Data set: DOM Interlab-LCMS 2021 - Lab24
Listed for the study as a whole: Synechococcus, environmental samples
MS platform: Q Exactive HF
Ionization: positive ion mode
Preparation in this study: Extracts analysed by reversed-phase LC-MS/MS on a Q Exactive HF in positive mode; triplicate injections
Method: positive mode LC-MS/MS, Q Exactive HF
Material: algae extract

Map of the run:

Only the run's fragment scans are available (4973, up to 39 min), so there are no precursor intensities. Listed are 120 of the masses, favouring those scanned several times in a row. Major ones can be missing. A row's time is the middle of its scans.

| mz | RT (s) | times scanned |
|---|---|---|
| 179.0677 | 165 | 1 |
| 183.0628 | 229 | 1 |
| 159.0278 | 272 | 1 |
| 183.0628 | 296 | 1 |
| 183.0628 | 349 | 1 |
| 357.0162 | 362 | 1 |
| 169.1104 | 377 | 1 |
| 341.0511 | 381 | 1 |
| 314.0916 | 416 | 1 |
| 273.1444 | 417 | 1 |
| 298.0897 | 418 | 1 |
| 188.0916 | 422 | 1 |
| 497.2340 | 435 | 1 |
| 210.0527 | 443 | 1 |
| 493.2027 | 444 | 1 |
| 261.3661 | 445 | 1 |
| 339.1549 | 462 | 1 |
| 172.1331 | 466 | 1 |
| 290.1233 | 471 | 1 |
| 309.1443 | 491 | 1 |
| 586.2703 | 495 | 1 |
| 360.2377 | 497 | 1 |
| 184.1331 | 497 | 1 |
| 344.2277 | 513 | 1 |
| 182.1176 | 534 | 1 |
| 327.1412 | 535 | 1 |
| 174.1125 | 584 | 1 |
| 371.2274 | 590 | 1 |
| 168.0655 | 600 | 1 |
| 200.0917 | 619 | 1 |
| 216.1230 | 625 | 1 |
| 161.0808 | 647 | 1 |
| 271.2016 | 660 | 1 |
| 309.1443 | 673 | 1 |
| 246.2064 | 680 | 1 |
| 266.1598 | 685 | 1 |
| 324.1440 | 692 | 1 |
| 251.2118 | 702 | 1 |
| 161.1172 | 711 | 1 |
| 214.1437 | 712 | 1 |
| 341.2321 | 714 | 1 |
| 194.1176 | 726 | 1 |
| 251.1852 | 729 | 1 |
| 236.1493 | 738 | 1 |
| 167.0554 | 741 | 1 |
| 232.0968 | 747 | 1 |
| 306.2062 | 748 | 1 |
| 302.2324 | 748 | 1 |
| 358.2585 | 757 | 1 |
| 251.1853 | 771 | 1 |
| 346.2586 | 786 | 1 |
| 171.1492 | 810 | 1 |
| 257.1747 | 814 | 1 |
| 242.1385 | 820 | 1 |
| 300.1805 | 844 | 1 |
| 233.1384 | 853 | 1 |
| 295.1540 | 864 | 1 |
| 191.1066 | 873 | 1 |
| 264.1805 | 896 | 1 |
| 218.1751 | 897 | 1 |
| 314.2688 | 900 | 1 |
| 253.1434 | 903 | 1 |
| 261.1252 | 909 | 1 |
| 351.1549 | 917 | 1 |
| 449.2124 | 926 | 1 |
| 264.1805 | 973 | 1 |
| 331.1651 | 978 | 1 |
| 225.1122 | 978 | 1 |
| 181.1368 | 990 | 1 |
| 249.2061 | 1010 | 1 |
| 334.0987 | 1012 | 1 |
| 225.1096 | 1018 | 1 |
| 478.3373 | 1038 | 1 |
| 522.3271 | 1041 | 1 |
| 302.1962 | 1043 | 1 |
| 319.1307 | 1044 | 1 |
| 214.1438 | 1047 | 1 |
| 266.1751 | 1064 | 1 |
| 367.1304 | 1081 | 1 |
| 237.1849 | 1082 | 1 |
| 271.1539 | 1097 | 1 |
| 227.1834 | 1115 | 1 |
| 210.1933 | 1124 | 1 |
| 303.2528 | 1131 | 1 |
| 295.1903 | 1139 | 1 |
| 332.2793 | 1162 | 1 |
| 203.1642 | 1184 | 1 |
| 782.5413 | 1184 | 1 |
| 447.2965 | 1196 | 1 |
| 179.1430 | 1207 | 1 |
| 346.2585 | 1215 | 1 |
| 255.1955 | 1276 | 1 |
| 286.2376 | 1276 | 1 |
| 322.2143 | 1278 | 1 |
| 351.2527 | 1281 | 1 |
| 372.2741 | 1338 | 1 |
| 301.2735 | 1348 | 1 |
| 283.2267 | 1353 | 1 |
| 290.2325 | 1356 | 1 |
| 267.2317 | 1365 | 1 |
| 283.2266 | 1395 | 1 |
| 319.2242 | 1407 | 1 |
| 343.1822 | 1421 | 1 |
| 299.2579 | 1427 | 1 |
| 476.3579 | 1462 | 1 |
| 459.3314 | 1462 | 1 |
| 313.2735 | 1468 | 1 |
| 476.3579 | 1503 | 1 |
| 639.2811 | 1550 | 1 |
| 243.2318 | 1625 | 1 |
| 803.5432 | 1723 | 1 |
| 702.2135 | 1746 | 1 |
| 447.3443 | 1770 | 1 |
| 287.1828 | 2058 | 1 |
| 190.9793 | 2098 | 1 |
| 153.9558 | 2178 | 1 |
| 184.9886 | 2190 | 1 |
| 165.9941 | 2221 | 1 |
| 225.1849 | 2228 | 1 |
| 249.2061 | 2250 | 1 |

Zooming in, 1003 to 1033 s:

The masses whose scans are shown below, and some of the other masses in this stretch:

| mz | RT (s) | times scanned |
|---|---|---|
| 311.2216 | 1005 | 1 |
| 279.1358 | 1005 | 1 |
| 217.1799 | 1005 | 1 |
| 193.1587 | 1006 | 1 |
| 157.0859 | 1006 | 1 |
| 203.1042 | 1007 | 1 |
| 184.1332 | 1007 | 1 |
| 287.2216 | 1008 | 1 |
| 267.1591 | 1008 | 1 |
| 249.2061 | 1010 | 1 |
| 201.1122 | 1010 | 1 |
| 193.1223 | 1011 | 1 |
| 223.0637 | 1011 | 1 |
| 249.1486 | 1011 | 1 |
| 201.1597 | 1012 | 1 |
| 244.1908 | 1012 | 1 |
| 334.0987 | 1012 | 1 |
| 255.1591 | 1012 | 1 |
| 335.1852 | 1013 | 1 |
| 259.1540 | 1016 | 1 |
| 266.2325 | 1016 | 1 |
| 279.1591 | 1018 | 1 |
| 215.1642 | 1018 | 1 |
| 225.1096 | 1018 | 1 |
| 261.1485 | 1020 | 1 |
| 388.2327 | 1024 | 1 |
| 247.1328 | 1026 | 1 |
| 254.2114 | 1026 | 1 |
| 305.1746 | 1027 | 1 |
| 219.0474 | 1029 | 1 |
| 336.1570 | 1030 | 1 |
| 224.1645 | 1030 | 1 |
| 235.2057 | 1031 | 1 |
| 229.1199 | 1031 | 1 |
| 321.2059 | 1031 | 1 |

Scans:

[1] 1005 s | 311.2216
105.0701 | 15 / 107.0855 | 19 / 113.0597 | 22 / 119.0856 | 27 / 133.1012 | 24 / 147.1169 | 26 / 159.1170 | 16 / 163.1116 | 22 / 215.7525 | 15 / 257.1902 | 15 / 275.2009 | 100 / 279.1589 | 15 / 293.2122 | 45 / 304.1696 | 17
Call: The ion is C18H31O4+. Class: Fatty Acyls.
Peak assignments:
105.0701 C8H9+
107.0855 C8H11+
113.0597 C6H9O2+
119.0856 C9H11+
133.1012 C10H13+
147.1169 C11H15+
159.1170 C12H15+
163.1116 C11H15O+
257.1902 C18H25O+ (loss of 3 H2O)
275.2009 C18H27O2+ (loss of 2 H2O)
293.2122 C18H29O3+ (loss of H2O)

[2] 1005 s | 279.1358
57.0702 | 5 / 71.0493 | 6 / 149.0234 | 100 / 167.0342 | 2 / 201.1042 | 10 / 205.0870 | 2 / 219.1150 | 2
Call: Best ion formula, uncertain: C13H24ClO4+. This ion alone may not settle the call.

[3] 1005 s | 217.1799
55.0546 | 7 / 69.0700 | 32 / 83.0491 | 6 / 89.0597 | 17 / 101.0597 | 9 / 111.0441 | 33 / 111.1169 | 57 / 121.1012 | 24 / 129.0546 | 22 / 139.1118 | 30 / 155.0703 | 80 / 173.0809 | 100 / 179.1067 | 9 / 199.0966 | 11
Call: Likely formula C12H24O3 ([M+H]+, ion C12H25O3+).

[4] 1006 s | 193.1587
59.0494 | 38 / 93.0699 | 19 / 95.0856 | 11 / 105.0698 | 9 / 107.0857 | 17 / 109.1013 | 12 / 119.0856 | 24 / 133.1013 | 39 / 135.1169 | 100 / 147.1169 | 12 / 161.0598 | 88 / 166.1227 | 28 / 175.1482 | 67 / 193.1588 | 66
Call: The ion is C13H21O+.
Peak assignments:
59.0494 C3H7O+
93.0699 C7H9+
95.0856 C7H11+ (loss of C6H10O)
105.0698 C8H9+ (loss of C5H12O)
107.0857 C8H11+ (loss of C5H10O)
109.1013 C8H13+ (loss of C5H8O)
119.0856 C9H11+ (loss of C4H10O)
133.1013 C10H13+ (loss of C3H8O)
135.1169 C10H15+ (loss of C3H6O)
147.1169 C11H15+ (loss of C2H6O)
175.1482 C13H19+ (loss of H2O)
193.1588 C13H21O+ precursor

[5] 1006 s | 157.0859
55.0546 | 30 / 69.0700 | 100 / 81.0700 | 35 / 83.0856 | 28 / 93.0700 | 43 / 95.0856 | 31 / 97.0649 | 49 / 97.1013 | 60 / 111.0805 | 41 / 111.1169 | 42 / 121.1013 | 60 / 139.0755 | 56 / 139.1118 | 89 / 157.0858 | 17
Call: Likely formula C8H12O3 ([M+H]+, ion C8H13O3+).
Peak assignments:
55.0546 C4H7+
69.0700 C5H9+ (loss of C3H4O3)
81.0700 C6H9+ (loss of C2H4O3)
83.0856 C6H11+ (loss of C2H2O3)
93.0700 C7H9+ (loss of CH2O2 + H2O)
95.0856 C7H11+ (loss of CH2O3)
97.0649 C6H9O+ (loss of C2H4O2)
111.0805 C7H11O+ (loss of CH2O2)
139.0755 C8H11O2+ (loss of H2O)
157.0858 C8H13O3+ precursor

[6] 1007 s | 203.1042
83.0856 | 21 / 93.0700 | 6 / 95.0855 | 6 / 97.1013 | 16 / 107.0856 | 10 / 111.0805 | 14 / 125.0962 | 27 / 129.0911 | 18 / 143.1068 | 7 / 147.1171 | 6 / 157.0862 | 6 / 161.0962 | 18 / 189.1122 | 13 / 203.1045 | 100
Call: The ion is C11H16NaO2+. This ion alone may not settle the call.
Peak assignments:
83.0856 C6H11+
93.0700 C7H9+
95.0855 C7H11+
97.1013 C7H13+
107.0856 C8H11+ (loss of C3H5NaO2)
111.0805 C7H11O+ (loss of C4H5NaO)
125.0962 C8H13O+ (loss of C3H3NaO)
129.0911 C7H13O2+ (loss of C4H3Na)
143.1068 C8H15O2+ (loss of C3HNa)
161.0962 C11H13O+
203.1045 C11H16NaO2+ precursor

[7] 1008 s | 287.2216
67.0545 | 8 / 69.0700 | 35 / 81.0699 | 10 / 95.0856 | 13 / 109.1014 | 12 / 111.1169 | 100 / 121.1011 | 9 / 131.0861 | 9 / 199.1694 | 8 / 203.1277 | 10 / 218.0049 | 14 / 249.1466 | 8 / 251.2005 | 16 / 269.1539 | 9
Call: Likely 2,2,4-Trimethyl-1,3-pentadienol diisobutyrate, CC(C)C(=O)OCC(C)(C)C(OC(=O)C(C)C)C(C)C (C16H30O4, [M+H]+).
Peak assignments:
67.0545 C5H7+
69.0700 C5H9+
81.0699 C6H9+
95.0856 C7H11+
109.1014 C8H13+
111.1169 C8H15+
131.0861 C10H11+
199.1694 C12H23O2+ (loss of C4H8O2)
203.1277 C10H19O4+ (loss of C6H12)
251.2005 C16H27O2+ (loss of 2 H2O)
Possible structures for C16H30O4 [M+H]+ (probability):
2,2,4-Trimethyl-1,3-pentadienol diisobutyrate, CC(C)C(=O)OCC(C)(C)C(OC(=O)C(C)C)C(C)C, p=0.77
something else, p=0.23

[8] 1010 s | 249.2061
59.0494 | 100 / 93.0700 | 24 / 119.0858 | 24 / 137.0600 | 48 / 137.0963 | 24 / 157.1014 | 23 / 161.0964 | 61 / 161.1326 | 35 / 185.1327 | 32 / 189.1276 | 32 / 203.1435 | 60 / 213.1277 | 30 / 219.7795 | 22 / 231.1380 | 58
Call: The ion is C13H29O4+. A better scan would help confirm this.

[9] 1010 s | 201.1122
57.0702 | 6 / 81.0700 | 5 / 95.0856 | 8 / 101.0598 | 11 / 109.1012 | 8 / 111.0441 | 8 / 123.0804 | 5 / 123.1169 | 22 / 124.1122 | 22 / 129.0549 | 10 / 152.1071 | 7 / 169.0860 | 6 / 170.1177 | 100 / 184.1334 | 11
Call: Best ion formula, uncertain: C10H17O4+. Some main peaks are unassigned, so the spectrum may be mixed.

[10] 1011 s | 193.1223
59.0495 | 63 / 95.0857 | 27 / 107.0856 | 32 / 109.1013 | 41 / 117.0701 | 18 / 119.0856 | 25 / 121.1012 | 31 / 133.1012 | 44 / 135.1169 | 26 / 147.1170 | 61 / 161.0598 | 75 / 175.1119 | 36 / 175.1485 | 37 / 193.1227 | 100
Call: The ion is C12H17O2+.
Peak assignments:
59.0495 C3H7O+
95.0857 C7H11+ (loss of C5H6O2)
107.0856 C8H11+ (loss of C4H6O2)
109.1013 C8H13+ (loss of C4H4O2)
117.0701 C9H9+ (loss of C3H8O2)
119.0856 C9H11+ (loss of C3H6O2)
133.1012 C10H13+ (loss of C2H4O2)
135.1169 C10H15+ (loss of C2H2O2)
147.1170 C11H15+ (loss of CH2O2)
175.1119 C12H15O+ (loss of H2O)
193.1227 C12H17O2+ precursor

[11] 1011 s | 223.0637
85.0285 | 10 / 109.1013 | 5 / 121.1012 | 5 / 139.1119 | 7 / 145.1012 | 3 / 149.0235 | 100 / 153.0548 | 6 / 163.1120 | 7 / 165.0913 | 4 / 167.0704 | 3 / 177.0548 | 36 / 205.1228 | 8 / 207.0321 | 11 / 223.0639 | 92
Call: Low-mass fragments fit 85.0285 C4H5O2+.

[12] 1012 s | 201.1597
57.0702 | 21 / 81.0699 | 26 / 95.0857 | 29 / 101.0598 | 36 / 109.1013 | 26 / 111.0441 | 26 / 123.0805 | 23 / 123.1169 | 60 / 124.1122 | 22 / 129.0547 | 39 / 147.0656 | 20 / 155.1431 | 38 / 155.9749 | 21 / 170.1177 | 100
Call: Likely formula C10H20N2O2 ([M+H]+, ion C10H21N2O2+).
Peak assignments:
57.0702 C4H9+
81.0699 C6H9+
95.0857 C7H11+
101.0598 C5H9O2+
109.1013 C8H13+ (loss of C2H8N2O2)
123.0805 C8H11O+
123.1169 C9H15+ (loss of CH6N2O2)
124.1122 C8H14N+ (loss of C2H7NO2)
170.1177 C9H16NO2+ (loss of CH5N)

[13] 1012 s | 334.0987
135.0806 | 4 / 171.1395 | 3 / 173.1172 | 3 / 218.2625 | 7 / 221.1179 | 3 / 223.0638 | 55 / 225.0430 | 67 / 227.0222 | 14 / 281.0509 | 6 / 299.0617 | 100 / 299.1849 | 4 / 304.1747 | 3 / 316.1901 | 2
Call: Reads as siloxane background ion.

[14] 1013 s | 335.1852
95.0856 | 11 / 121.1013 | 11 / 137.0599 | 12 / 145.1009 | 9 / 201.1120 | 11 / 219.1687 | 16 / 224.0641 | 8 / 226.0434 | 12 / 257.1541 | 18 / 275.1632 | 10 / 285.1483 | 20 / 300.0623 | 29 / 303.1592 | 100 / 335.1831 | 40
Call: Likely formula C19H26O5 ([M+H]+, ion C19H27O5+).
Peak assignments:
95.0856 C7H11+
137.0599 C8H9O2+
145.1009 C11H13+
201.1120 C10H17O4+
257.1541 C17H21O2+ (loss of C2H6O3)
285.1483 C18H21O3+
303.1592 C18H23O4+ (loss of CH4O)
335.1831 C19H27O5+ precursor

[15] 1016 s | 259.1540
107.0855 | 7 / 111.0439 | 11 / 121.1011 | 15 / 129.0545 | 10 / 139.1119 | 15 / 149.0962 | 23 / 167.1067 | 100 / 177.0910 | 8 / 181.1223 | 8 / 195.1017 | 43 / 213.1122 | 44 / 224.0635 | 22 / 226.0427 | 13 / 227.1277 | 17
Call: Tentatively dimethyl 4-oxoundecanedioate, COC(=O)CCCCCCC(=O)CCC(=O)OC or a related isomer (C13H22O5, [M+H]+).
Peak assignments:
107.0855 C8H11+
111.0439 C6H7O2+
129.0545 C6H9O3+
139.1119 C9H15O+
149.0962 C10H13O+
167.1067 C10H15O2+ (loss of C3H8O3)
177.0910 C11H13O2+
181.1223 C11H17O2+ (loss of C2H6O3)
195.1017 C11H15O3+
213.1122 C11H17O4+ (loss of C2H6O)
227.1277 C12H19O4+ (loss of CH4O)
Possible structures for C13H22O5 [M+H]+ (probability):
dimethyl 4-oxoundecanedioate, COC(=O)CCCCCCC(=O)CCC(=O)OC, p=0.14
something else, p=0.86

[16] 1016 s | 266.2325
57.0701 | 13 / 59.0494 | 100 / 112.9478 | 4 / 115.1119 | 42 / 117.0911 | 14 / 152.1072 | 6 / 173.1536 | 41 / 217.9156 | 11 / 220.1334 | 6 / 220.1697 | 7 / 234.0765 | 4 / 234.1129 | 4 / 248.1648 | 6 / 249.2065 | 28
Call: Tentatively Tri(propylene glycol) butyl ether, CCCCOCC(C)OCC(C)OCC(C)O or a related isomer (C13H28O4, [M+NH4]+). Class: Organooxygen compounds.
Peak assignments:
57.0701 C4H9+
59.0494 C3H7O+
115.1119 C7H15O+
117.0911 C6H13O2+
173.1536 C10H21O2+
249.2065 C13H29O4+ (loss of NH3)
Possible structures for C13H28O4 [M+NH4]+ (probability):
Tri(propylene glycol) butyl ether, CCCCOCC(C)OCC(C)OCC(C)O, p=0.37
3-[3-(3-butoxypropoxy)propoxy]propan-1-ol, CCCCOCCCOCCCOCCCO, p=0.14
something else, p=0.49

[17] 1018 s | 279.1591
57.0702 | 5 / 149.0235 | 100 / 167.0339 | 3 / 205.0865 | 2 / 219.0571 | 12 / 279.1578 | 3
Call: Likely formula C16H22O4 ([M+H]+, ion C16H23O4+). Class: Benzene and substituted derivatives.
Peak assignments:
57.0702 C4H9+
149.0235 C8H5O3+
279.1578 C16H23O4+ precursor

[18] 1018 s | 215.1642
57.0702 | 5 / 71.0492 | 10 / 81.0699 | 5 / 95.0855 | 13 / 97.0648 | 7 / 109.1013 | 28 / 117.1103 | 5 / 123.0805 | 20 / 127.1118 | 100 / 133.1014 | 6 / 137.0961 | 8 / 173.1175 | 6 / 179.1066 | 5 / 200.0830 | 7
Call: Likely formula C12H22O3 ([M+H]+, ion C12H23O3+).
Peak assignments:
57.0702 C4H9+
71.0492 C4H7O+
81.0699 C6H9+
95.0855 C7H11+
97.0648 C6H9O+
109.1013 C8H13+
127.1118 C8H15O+ (loss of C4H8O2)
133.1014 C10H13+
137.0961 C9H13O+
173.1175 C9H17O3+ (loss of C3H6)

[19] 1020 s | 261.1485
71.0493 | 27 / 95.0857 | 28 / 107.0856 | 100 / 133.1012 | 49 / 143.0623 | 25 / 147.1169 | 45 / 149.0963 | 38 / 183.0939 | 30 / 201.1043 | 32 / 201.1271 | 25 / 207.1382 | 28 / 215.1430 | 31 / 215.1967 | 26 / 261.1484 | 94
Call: The ion is C16H21O3+.
Peak assignments:
71.0493 C4H7O+
95.0857 C7H11+
107.0856 C8H11+
133.1012 C10H13+
147.1169 C11H15+
149.0963 C10H13O+
201.1271 C14H17O+ (loss of C2H4O2)
207.1382 C13H19O2+ (loss of C3H2O)
215.1430 C15H19O+ (loss of CH2O2)
261.1484 C16H21O3+ precursor

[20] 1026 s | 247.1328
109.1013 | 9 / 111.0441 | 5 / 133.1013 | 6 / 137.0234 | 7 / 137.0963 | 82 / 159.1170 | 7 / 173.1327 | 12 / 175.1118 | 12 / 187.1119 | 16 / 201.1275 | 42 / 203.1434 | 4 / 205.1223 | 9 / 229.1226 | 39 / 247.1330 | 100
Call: The ion is C15H19O3+.
Peak assignments:
109.1013 C8H13+
111.0441 C6H7O2+
133.1013 C10H13+
137.0234 C7H5O3+
137.0963 C9H13O+
159.1170 C12H15+ (loss of C3H4O3)
173.1327 C13H17+ (loss of C2H2O3)
175.1118 C12H15O+ (loss of C3H4O2)
187.1119 C13H15O+ (loss of C2H4O2)
201.1275 C14H17O+ (loss of CH2O2)
203.1434 C14H19O+ (loss of CO2)
205.1223 C13H17O2+ (loss of C2H2O)
229.1226 C15H17O2+ (loss of H2O)
247.1330 C15H19O3+ precursor

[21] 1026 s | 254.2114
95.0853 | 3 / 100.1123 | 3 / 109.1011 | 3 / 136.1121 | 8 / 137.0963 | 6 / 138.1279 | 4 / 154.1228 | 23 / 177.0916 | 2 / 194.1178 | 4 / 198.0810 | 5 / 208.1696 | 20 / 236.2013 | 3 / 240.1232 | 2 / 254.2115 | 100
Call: The ion is C15H28NO2+.
Peak assignments:
95.0853 C7H11+
100.1123 C6H14N+
109.1011 C8H13+
136.1121 C9H14N+
137.0963 C9H13O+
138.1279 C9H16N+
154.1228 C9H16NO+
208.1696 C13H22NO+ (loss of C2H6O)
236.2013 C15H26NO+ (loss of H2O)
254.2115 C15H28NO2+ precursor

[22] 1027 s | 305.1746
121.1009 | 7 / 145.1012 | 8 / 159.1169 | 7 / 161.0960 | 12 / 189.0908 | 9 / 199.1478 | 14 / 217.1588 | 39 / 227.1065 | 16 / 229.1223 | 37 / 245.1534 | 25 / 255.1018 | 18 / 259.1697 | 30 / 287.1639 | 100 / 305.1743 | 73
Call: The ion is C18H25O4+.
Peak assignments:
145.1012 C11H13+
159.1169 C12H15+
161.0960 C11H13O+
189.0908 C12H13O2+
199.1478 C15H19+
217.1588 C15H21O+ (loss of C3H4O3)
227.1065 C15H15O2+
229.1223 C15H17O2+ (loss of C3H8O2)
245.1534 C16H21O2+ (loss of C2H4O2)
259.1697 C17H23O2+ (loss of CH2O2)
287.1639 C18H23O3+ (loss of H2O)
305.1743 C18H25O4+ precursor

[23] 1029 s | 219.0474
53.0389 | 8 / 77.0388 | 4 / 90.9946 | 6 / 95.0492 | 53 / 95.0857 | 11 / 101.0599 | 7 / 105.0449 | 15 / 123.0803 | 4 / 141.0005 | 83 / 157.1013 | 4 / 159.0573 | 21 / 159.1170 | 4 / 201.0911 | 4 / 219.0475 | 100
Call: [M+H]+ of C12H10O2S: Diphenylsulfone, O=S(=O)(c1ccccc1)c1ccccc1.
Peak assignments:
53.0389 C4H5+
77.0388 C6H5+ phenyl
95.0492 C6H7O+
141.0005 C6H5O2S+ (loss of C6H6)
219.0475 C12H11O2S+ precursor
Possible structures for C12H10O2S [M+H]+ (probability):
Diphenylsulfone, O=S(=O)(c1ccccc1)c1ccccc1, p=0.90
something else, p=0.10

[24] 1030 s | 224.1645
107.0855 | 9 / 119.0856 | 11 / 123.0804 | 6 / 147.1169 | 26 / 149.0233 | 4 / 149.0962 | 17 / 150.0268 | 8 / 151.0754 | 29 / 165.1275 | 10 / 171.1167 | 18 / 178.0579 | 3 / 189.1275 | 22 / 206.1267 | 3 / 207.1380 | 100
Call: The ion is C13H22NO2+.
Peak assignments:
107.0855 C8H11+
119.0856 C9H11+
123.0804 C8H11O+
147.1169 C11H15+ (loss of C2H7NO2)
149.0962 C10H13O+ (loss of C3H9NO)
151.0754 C9H11O2+ (loss of C4H11N)
165.1275 C11H17O+ (loss of C2H5NO)
171.1167 C13H15+ (loss of 2 H2O + NH3)
189.1275 C13H17O+ (loss of H2O + NH3)
207.1380 C13H19O2+ (loss of NH3)

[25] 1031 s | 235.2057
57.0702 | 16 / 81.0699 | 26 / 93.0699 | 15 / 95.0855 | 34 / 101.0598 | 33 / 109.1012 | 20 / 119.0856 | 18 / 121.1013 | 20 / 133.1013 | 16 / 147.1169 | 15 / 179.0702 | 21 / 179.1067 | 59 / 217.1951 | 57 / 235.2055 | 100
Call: The ion is C16H27O+.
Peak assignments:
57.0702 C4H9+
81.0699 C6H9+
93.0699 C7H9+
95.0855 C7H11+
109.1012 C8H13+
119.0856 C9H11+
133.1013 C10H13+
147.1169 C11H15+ (loss of C5H12O)
217.1951 C16H25+ (loss of H2O)
235.2055 C16H27O+ precursor

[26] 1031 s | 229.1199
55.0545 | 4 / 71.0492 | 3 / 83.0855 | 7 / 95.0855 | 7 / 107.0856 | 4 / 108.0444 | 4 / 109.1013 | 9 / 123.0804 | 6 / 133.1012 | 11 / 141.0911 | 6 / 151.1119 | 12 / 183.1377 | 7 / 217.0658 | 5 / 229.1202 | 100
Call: The ion is C13H18NaO2+. This ion alone may not settle the call.
Peak assignments:
55.0545 C4H7+
71.0492 C4H7O+
83.0855 C6H11+
95.0855 C7H11+
107.0856 C8H11+
109.1013 C8H13+
123.0804 C8H11O+
133.1012 C10H13+ (loss of C3H5NaO2)
141.0911 C8H13O2+ (loss of C5H5Na)
151.1119 C10H15O+ (loss of C3H3NaO)
229.1202 C13H18NaO2+ precursor

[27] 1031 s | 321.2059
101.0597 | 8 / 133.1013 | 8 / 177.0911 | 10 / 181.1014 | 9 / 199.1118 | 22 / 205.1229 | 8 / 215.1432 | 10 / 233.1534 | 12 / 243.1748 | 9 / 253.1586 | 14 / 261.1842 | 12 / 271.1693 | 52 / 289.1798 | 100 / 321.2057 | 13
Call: The ion is C19H29O4+. Class: Fatty Acyls.
Peak assignments:
101.0597 C5H9O2+
133.1013 C10H13+
177.0911 C11H13O2+
205.1229 C13H17O2+
215.1432 C15H19O+
233.1534 C15H21O2+ (loss of C4H8O2)
243.1748 C17H23O+ (loss of C2H6O3)
253.1586 C18H21O+
261.1842 C17H25O2+ (loss of C2H4O2)
271.1693 C18H23O2+
289.1798 C18H25O3+ (loss of CH4O)
321.2057 C19H29O4+ precursor

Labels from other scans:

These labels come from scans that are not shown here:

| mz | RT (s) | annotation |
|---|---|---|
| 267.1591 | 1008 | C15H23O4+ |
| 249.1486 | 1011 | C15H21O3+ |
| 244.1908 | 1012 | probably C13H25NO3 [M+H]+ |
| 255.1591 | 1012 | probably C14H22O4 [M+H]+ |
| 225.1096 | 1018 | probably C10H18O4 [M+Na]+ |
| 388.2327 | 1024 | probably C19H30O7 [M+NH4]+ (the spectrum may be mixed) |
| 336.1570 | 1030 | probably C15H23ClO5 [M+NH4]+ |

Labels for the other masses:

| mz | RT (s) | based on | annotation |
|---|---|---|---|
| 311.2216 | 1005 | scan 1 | C18H31O4+ |
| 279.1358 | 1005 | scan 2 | tentatively C13H24ClO4+ |
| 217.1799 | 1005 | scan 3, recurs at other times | probably C12H24O3 [M+H]+ (perhaps background, or a peak's tail) |
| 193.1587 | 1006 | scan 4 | C13H21O+ |
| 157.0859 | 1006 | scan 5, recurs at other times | probably C8H12O3 [M+H]+ (perhaps background, or a peak's tail) |
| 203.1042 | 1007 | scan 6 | probably C11H16NaO2+ |
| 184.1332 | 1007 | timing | probably [M+H-NH3]+ of the molecule that gives 201.1597 (C10H20N2O2) |
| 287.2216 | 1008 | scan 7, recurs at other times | likely 2,2,4-Trimethyl-1,3-pentadienol diisobutyrate, C16H30O4 [M+H]+, usually a lab contaminant (perhaps background, or a peak's tail) |
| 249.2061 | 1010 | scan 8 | probably C13H29O4+ |
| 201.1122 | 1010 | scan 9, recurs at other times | tentatively C10H17O4+ (the spectrum may be mixed) (perhaps background, or a peak's tail) |
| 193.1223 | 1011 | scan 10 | C12H17O2+ |
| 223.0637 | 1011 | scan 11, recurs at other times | unassigned (perhaps background, or a peak's tail) |
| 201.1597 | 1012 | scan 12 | probably C10H20N2O2 [M+H]+ |
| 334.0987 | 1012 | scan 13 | probably a siloxane background ion |
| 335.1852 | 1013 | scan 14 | probably C19H26O5 [M+H]+ |
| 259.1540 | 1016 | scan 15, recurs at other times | tentatively dimethyl 4-oxoundecanedioate or an isomer, C13H22O5 [M+H]+ (perhaps background, or a peak's tail) |
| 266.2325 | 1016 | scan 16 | tentatively Tri(propylene glycol) butyl ether or an isomer, C13H28O4 [M+NH4]+, usually a lab contaminant |
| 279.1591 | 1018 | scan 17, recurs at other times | probably C16H22O4 [M+H]+ (perhaps background, or a peak's tail) |
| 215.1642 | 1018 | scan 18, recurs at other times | probably C12H22O3 [M+H]+ (perhaps background, or a peak's tail) |
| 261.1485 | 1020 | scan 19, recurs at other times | C16H21O3+ (perhaps background, or a peak's tail) |
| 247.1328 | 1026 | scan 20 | C15H19O3+ |
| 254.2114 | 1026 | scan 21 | C15H28NO2+ |
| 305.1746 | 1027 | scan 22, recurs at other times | C18H25O4+ (perhaps background, or a peak's tail) |
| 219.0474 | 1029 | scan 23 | Diphenylsulfone, C12H10O2S [M+H]+, usually a lab contaminant |
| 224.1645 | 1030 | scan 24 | C13H22NO2+ |
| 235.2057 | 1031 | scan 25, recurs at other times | C16H27O+ (perhaps background, or a peak's tail) |
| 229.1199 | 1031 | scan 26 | probably C13H18NaO2+ |
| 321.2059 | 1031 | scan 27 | C19H29O4+ |

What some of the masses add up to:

- At 1012 s, 2 masses probably come from one molecule, C10H20N2O2: 201.1597 [M+H]+ and 184.1332 [M+H-NH3]+.